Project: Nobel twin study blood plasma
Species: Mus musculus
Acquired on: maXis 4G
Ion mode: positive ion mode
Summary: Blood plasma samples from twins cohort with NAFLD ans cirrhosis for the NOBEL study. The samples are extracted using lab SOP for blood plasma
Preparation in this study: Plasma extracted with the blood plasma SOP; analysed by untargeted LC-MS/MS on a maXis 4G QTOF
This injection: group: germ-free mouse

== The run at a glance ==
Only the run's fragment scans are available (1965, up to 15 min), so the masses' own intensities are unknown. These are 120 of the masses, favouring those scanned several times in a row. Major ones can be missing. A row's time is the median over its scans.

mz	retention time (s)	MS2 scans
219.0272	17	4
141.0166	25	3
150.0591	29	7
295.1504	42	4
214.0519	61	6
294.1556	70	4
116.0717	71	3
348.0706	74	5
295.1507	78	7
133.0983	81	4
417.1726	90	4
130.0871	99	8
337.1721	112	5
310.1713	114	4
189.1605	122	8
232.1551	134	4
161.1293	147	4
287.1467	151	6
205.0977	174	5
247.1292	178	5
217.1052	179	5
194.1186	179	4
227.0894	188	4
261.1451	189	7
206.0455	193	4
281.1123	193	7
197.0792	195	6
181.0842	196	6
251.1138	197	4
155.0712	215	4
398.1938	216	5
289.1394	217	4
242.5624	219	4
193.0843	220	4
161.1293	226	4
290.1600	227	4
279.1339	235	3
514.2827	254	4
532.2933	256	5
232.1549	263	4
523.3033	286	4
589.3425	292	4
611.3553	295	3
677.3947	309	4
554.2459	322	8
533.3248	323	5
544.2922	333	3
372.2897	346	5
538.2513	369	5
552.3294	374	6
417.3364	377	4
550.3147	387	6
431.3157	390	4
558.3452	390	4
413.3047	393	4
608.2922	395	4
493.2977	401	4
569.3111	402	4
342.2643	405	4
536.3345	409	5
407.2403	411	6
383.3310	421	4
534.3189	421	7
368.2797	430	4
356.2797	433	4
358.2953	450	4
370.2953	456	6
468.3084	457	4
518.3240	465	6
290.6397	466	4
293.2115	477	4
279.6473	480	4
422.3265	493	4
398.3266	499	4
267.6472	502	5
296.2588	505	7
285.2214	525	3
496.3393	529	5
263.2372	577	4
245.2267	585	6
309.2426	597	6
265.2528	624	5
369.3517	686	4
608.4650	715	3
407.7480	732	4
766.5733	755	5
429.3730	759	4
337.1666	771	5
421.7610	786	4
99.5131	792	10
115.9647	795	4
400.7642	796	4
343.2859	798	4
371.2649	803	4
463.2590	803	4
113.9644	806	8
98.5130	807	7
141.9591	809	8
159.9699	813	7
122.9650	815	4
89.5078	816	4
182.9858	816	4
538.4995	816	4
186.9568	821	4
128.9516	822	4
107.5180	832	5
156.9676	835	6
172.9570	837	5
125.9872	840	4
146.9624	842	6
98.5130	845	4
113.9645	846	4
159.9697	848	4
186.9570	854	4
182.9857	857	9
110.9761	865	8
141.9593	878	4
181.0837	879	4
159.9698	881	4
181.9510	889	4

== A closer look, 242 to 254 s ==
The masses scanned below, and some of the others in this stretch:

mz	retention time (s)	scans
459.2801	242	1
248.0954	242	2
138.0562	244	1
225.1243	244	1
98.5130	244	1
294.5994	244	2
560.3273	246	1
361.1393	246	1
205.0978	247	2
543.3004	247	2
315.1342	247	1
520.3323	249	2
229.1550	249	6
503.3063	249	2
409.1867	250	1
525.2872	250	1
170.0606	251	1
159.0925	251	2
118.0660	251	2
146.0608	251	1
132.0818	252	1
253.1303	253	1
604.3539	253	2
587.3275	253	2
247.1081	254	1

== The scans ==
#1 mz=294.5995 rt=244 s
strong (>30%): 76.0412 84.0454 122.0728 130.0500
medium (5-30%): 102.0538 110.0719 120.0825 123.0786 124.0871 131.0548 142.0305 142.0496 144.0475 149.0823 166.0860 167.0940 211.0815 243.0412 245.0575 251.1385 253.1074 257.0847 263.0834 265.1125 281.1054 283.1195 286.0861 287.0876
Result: Fragments with one fitting formula: 84.0454 C4H6NO+. Possible markers: 84.0454 (glutamate or glutamine fragment).

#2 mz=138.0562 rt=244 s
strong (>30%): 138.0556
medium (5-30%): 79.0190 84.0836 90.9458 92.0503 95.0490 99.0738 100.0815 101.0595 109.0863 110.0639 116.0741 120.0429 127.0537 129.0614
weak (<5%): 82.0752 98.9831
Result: Neutral losses: CH2O2 to 92.0503. Fragments with one fitting formula: 92.0503 C6H6N+, 79.0190 C5H3O+.

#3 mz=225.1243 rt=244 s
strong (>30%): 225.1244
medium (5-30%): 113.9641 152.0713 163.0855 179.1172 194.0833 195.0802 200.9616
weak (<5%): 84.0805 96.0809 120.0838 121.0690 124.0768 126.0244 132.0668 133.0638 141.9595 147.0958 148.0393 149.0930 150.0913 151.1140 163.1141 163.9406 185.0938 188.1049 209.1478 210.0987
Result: Neutral losses: CH5N to 194.0833. Fragments with one fitting formula: 132.0668 C5H10NO3+, 124.0768 C7H10NO+, 96.0809 C6H10N+, 84.0805 C5H10N+. Possible markers: 84.0805 (lysine or pipecolate immonium).

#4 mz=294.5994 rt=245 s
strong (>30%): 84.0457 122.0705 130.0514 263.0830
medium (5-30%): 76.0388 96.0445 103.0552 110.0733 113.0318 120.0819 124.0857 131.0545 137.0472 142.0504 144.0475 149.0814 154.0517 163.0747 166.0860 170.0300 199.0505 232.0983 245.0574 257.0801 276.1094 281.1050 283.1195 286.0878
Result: Fragments with one fitting formula: 84.0457 C4H6NO+. Possible markers: 84.0457 (glutamate or glutamine fragment).

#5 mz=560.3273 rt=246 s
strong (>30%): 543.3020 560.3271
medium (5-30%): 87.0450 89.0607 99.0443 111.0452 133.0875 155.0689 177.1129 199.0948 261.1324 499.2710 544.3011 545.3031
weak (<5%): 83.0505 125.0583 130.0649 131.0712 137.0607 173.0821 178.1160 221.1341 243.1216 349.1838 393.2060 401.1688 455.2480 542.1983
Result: The ion is C24H50NO13+. Confidence 0.99.
Peak assignments: 87.0450: C4H7O2+ | 89.0607: C4H9O2+ | 99.0443: C5H7O2+ | 111.0452: C6H7O2+ | 131.0712: C6H11O3+ | 133.0875: C6H13O3+ | 173.0821: C8H13O4+ | 177.1129: C8H17O4+ | 543.3020: C24H47O13+ | 544.3011: C23H46NO13+ | 560.3271: C24H50NO13+ (precursor)

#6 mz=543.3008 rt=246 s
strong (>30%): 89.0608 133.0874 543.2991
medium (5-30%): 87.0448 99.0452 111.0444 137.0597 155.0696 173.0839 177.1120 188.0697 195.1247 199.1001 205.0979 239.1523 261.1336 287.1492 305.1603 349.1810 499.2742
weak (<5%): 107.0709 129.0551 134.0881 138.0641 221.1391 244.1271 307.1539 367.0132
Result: Fragments with one fitting formula: 133.0874 C6H13O3+, 107.0709 C4H11O3+, 99.0452 C5H7O2+, 89.0608 C4H9O2+, 87.0448 C4H7O2+. Possible markers: 133.0874 (polyethylene glycol unit), 89.0608 (polyethylene glycol unit).

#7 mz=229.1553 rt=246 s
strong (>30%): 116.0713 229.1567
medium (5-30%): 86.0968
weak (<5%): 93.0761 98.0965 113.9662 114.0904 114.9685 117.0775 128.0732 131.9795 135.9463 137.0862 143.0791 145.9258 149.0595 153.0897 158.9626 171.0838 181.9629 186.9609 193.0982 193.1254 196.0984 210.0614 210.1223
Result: Tentatively H-Ile-Pro-OH, CCC(C)C(N)C(=O)N1CCCC1C(=O)O or a related isomer (C11H20N2O3, [M+H]+). Confidence 0.56. Likely class: Carboxylic acids and derivatives.
Chance of each structure for C11H20N2O3 [M+H]+: 0.23 H-Ile-Pro-OH, CCC(C)C(N)C(=O)N1CCCC1C(=O)O | 0.77 other
Peak assignments: 86.0968: C5H12N+ | 116.0713: C5H10NO2+ | 229.1567: C11H21N2O3+ (precursor)

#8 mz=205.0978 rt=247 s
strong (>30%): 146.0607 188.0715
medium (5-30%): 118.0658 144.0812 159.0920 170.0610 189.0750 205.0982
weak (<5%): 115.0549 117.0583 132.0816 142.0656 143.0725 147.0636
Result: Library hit: Tryptophan; C11H12N2O2; [M+H]+; NC(Cc1c[nH]c2ccccc12)C(=O)O. The isomer O=C(O)CNCc1c[nH]c2ccccc12 fits about as well.
Peak assignments: 115.0549: C9H7+ | 118.0658: C8H8N+ | 132.0816: C9H10N+ | 142.0656: C10H8N+ | 144.0812: C10H10N+ | 146.0607: C9H8NO+ | 159.0920: C10H11N2+ | 170.0610: C11H8NO+ | 188.0715: C11H10NO2+ | 205.0982: C11H13N2O2+ (precursor)

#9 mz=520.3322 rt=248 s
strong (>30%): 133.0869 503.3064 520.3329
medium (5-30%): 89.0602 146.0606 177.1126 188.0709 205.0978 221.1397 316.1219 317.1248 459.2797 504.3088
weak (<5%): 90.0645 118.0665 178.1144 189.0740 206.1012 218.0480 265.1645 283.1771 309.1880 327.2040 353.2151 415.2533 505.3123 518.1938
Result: The ion is C22H50NO12+. Confidence 1.00. Likely class: Organooxygen compounds.
Peak assignments: 89.0602: C4H9O2+ | 133.0869: C6H13O3+ | 177.1126: C8H17O4+ | 188.0709: C11H10NO2+ | 221.1397: C10H21O5+ | 265.1645: C12H25O6+ | 503.3064: C22H47O12+ | 520.3329: C22H50NO12+ (precursor)

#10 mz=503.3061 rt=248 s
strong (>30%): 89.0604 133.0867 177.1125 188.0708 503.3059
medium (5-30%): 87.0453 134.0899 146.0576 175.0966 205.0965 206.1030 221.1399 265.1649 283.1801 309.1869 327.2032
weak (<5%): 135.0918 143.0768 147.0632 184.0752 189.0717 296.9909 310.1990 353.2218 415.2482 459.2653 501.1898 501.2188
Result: Tentative: undecaethylene glycol (C22H46O12, [M+H]+), OCCOCCOCCOCCOCCOCCOCCOCCOCCOCCOCCO, or a close isomer.
Peak assignments: 87.0453: C4H7O2+ | 89.0604: C4H9O2+ | 133.0867: C6H13O3+ | 175.0966: C8H15O4+ | 177.1125: C8H17O4+ | 221.1399: C10H21O5+ | 265.1649: C12H25O6+ | 327.2032: C14H31O8+ | 503.3059: C22H47O12+ (precursor)

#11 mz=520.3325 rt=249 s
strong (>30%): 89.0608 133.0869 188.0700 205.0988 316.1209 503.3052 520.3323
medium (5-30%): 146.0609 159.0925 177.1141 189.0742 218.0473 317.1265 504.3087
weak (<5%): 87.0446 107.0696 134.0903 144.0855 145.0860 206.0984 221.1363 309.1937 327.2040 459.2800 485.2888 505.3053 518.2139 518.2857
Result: Comes out with scan 10, and together they fit one molecule, C22H46O12, as [M+H]+ there and [M+NH4]+ here. That would make the ion C22H50NO12+.

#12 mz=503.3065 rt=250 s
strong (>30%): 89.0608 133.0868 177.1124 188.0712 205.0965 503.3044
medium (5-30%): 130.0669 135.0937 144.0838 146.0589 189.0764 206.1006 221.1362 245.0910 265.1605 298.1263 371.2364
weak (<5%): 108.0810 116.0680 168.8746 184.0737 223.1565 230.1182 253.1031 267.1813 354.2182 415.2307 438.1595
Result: The ion is C22H47O12+.

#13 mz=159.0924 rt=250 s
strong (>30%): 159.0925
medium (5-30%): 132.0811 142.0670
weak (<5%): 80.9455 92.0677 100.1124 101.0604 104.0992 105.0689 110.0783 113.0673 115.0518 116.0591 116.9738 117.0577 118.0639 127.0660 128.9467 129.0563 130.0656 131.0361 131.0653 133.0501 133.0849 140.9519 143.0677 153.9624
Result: C10H11N2+; most likely C10H10N2 as [M+H]+. No structure assigned. A better scan would help confirm this. Confidence 0.81.
Chance of each structure for C10H10N2 [M+H]+: 0.32 1,2,3,4-tetrahydropyrrolo[2,3-b]indole, c1ccc2c3c([nH]c2c1)NCC3 | 0.08 3-(aziridin-2-yl)-1H-indole, c1ccc2c(C3CN3)c[nH]c2c1 | 0.05 2-(1H-indol-3-yl)ethanimine, N=CCc1c[nH]c2ccccc12 | 0.55 other
Peak assignments: 117.0577: C8H7N+• | 130.0656: C9H8N+ | 132.0811: C9H10N+ | 159.0925: C10H11N2+ (precursor)

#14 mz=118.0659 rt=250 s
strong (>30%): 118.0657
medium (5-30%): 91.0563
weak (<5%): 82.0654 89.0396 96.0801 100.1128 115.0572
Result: The ion is C8H8N+. May be an in-source fragment.

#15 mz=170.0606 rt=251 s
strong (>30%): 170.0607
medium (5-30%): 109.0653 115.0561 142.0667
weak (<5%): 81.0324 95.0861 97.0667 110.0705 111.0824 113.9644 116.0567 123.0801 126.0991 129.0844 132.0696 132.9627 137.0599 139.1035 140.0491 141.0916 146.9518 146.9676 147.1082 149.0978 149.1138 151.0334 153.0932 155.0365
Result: Best ion formula, uncertain: C11H8NO+.

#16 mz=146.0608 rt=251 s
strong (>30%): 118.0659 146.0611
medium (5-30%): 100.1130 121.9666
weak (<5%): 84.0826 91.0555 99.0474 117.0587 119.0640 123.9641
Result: Best ion formula, uncertain: C9H8NO+. A better scan would help confirm this. Confidence 0.80.
Peak assignments: 118.0659: C8H8N+ | 146.0611: C9H8NO+ (precursor)

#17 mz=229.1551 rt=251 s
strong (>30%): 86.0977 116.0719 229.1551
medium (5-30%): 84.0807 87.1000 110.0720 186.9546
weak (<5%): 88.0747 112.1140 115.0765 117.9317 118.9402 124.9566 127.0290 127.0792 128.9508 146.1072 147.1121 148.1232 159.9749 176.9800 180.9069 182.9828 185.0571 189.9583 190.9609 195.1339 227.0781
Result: C11H21N2O3+; most likely C11H20N2O3 as [M+H]+. No structure assigned. Confidence 0.93.
Chance of each structure for C11H20N2O3 [M+H]+: 0.12 H-Ile-Pro-OH, CCC(C)C(N)C(=O)N1CCCC1C(=O)O | 0.10 Leucylproline, CC(C)CC(N)C(=O)N1CCCC1C(=O)O | 0.78 other
Peak assignments: 84.0807: C5H10N+ | 86.0977: C5H12N+ | 116.0719: C5H10NO2+ | 229.1551: C11H21N2O3+ (precursor)

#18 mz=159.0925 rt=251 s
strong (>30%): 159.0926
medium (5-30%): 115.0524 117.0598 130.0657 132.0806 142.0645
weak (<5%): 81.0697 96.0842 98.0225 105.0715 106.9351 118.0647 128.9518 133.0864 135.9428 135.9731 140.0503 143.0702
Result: Fragments with one fitting formula: 132.0806 C9H10N+, 130.0657 C9H8N+, 81.0697 C6H9+. Possible markers: 130.0657 (indole methylene).

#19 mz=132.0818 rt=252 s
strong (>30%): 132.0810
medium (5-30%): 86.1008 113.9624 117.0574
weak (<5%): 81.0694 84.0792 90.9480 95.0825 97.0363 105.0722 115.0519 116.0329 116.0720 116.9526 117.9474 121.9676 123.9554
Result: Neutral losses: HCN to 105.0722, CH4S to 84.0792.

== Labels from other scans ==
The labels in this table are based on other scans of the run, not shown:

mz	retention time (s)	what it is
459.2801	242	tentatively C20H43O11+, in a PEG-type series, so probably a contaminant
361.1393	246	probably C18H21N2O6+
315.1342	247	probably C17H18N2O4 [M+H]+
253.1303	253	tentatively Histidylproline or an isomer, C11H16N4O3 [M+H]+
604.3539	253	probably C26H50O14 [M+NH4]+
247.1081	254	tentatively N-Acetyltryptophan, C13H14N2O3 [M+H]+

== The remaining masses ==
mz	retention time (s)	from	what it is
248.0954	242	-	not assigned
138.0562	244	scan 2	not assigned
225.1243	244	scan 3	not assigned
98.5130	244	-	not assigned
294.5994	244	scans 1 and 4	not assigned
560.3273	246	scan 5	C24H50NO13+
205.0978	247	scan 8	putatively Tryptophan or an isomer, C11H12N2O2 [M+H]+
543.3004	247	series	probably a PEG-type polymer or detergent, one of a series with steps of C2H4O
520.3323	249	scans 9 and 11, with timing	probably [M+NH4]+ of the molecule that gives 503.3063 (tentatively undecaethylene glycol or an isomer), usually a lab contaminant
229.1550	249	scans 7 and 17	tentatively H-Ile-Pro-OH or an isomer, C11H20N2O3 [M+H]+
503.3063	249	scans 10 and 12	tentatively undecaethylene glycol or an isomer, C22H46O12 [M+H]+, usually a lab contaminant
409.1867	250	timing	probably [2M+H]+ of the molecule that gives 205.0978 (putatively Tryptophan or an isomer)
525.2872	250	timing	probably [M+Na]+ of the molecule that gives 503.3063 (tentatively undecaethylene glycol or an isomer), usually a lab contaminant
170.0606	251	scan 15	tentatively C11H8NO+
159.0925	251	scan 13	probably C10H10N2 [M+H]+
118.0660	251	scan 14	probably C8H8N+
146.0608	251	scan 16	tentatively C9H8NO+
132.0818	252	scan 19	not assigned
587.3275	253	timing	probably [M+H]+ of the molecule that gives 604.3539 (C26H50O14)

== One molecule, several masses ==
- At 247 s, 2 masses probably come from one molecule, putatively Tryptophan or an isomer (C11H12N2O2): 205.0978 [M+H]+ and 409.1867 [2M+H]+.
- At 249 s, 3 masses probably come from one molecule, tentatively undecaethylene glycol or an isomer (C22H46O12), usually a lab contaminant: 503.3063 [M+H]+, 525.2872 [M+Na]+ and 520.3323 [M+NH4]+.
- At 253 s, 2 masses probably come from one molecule, C26H50O14: 604.3539 [M+NH4]+ and 587.3275 [M+H]+.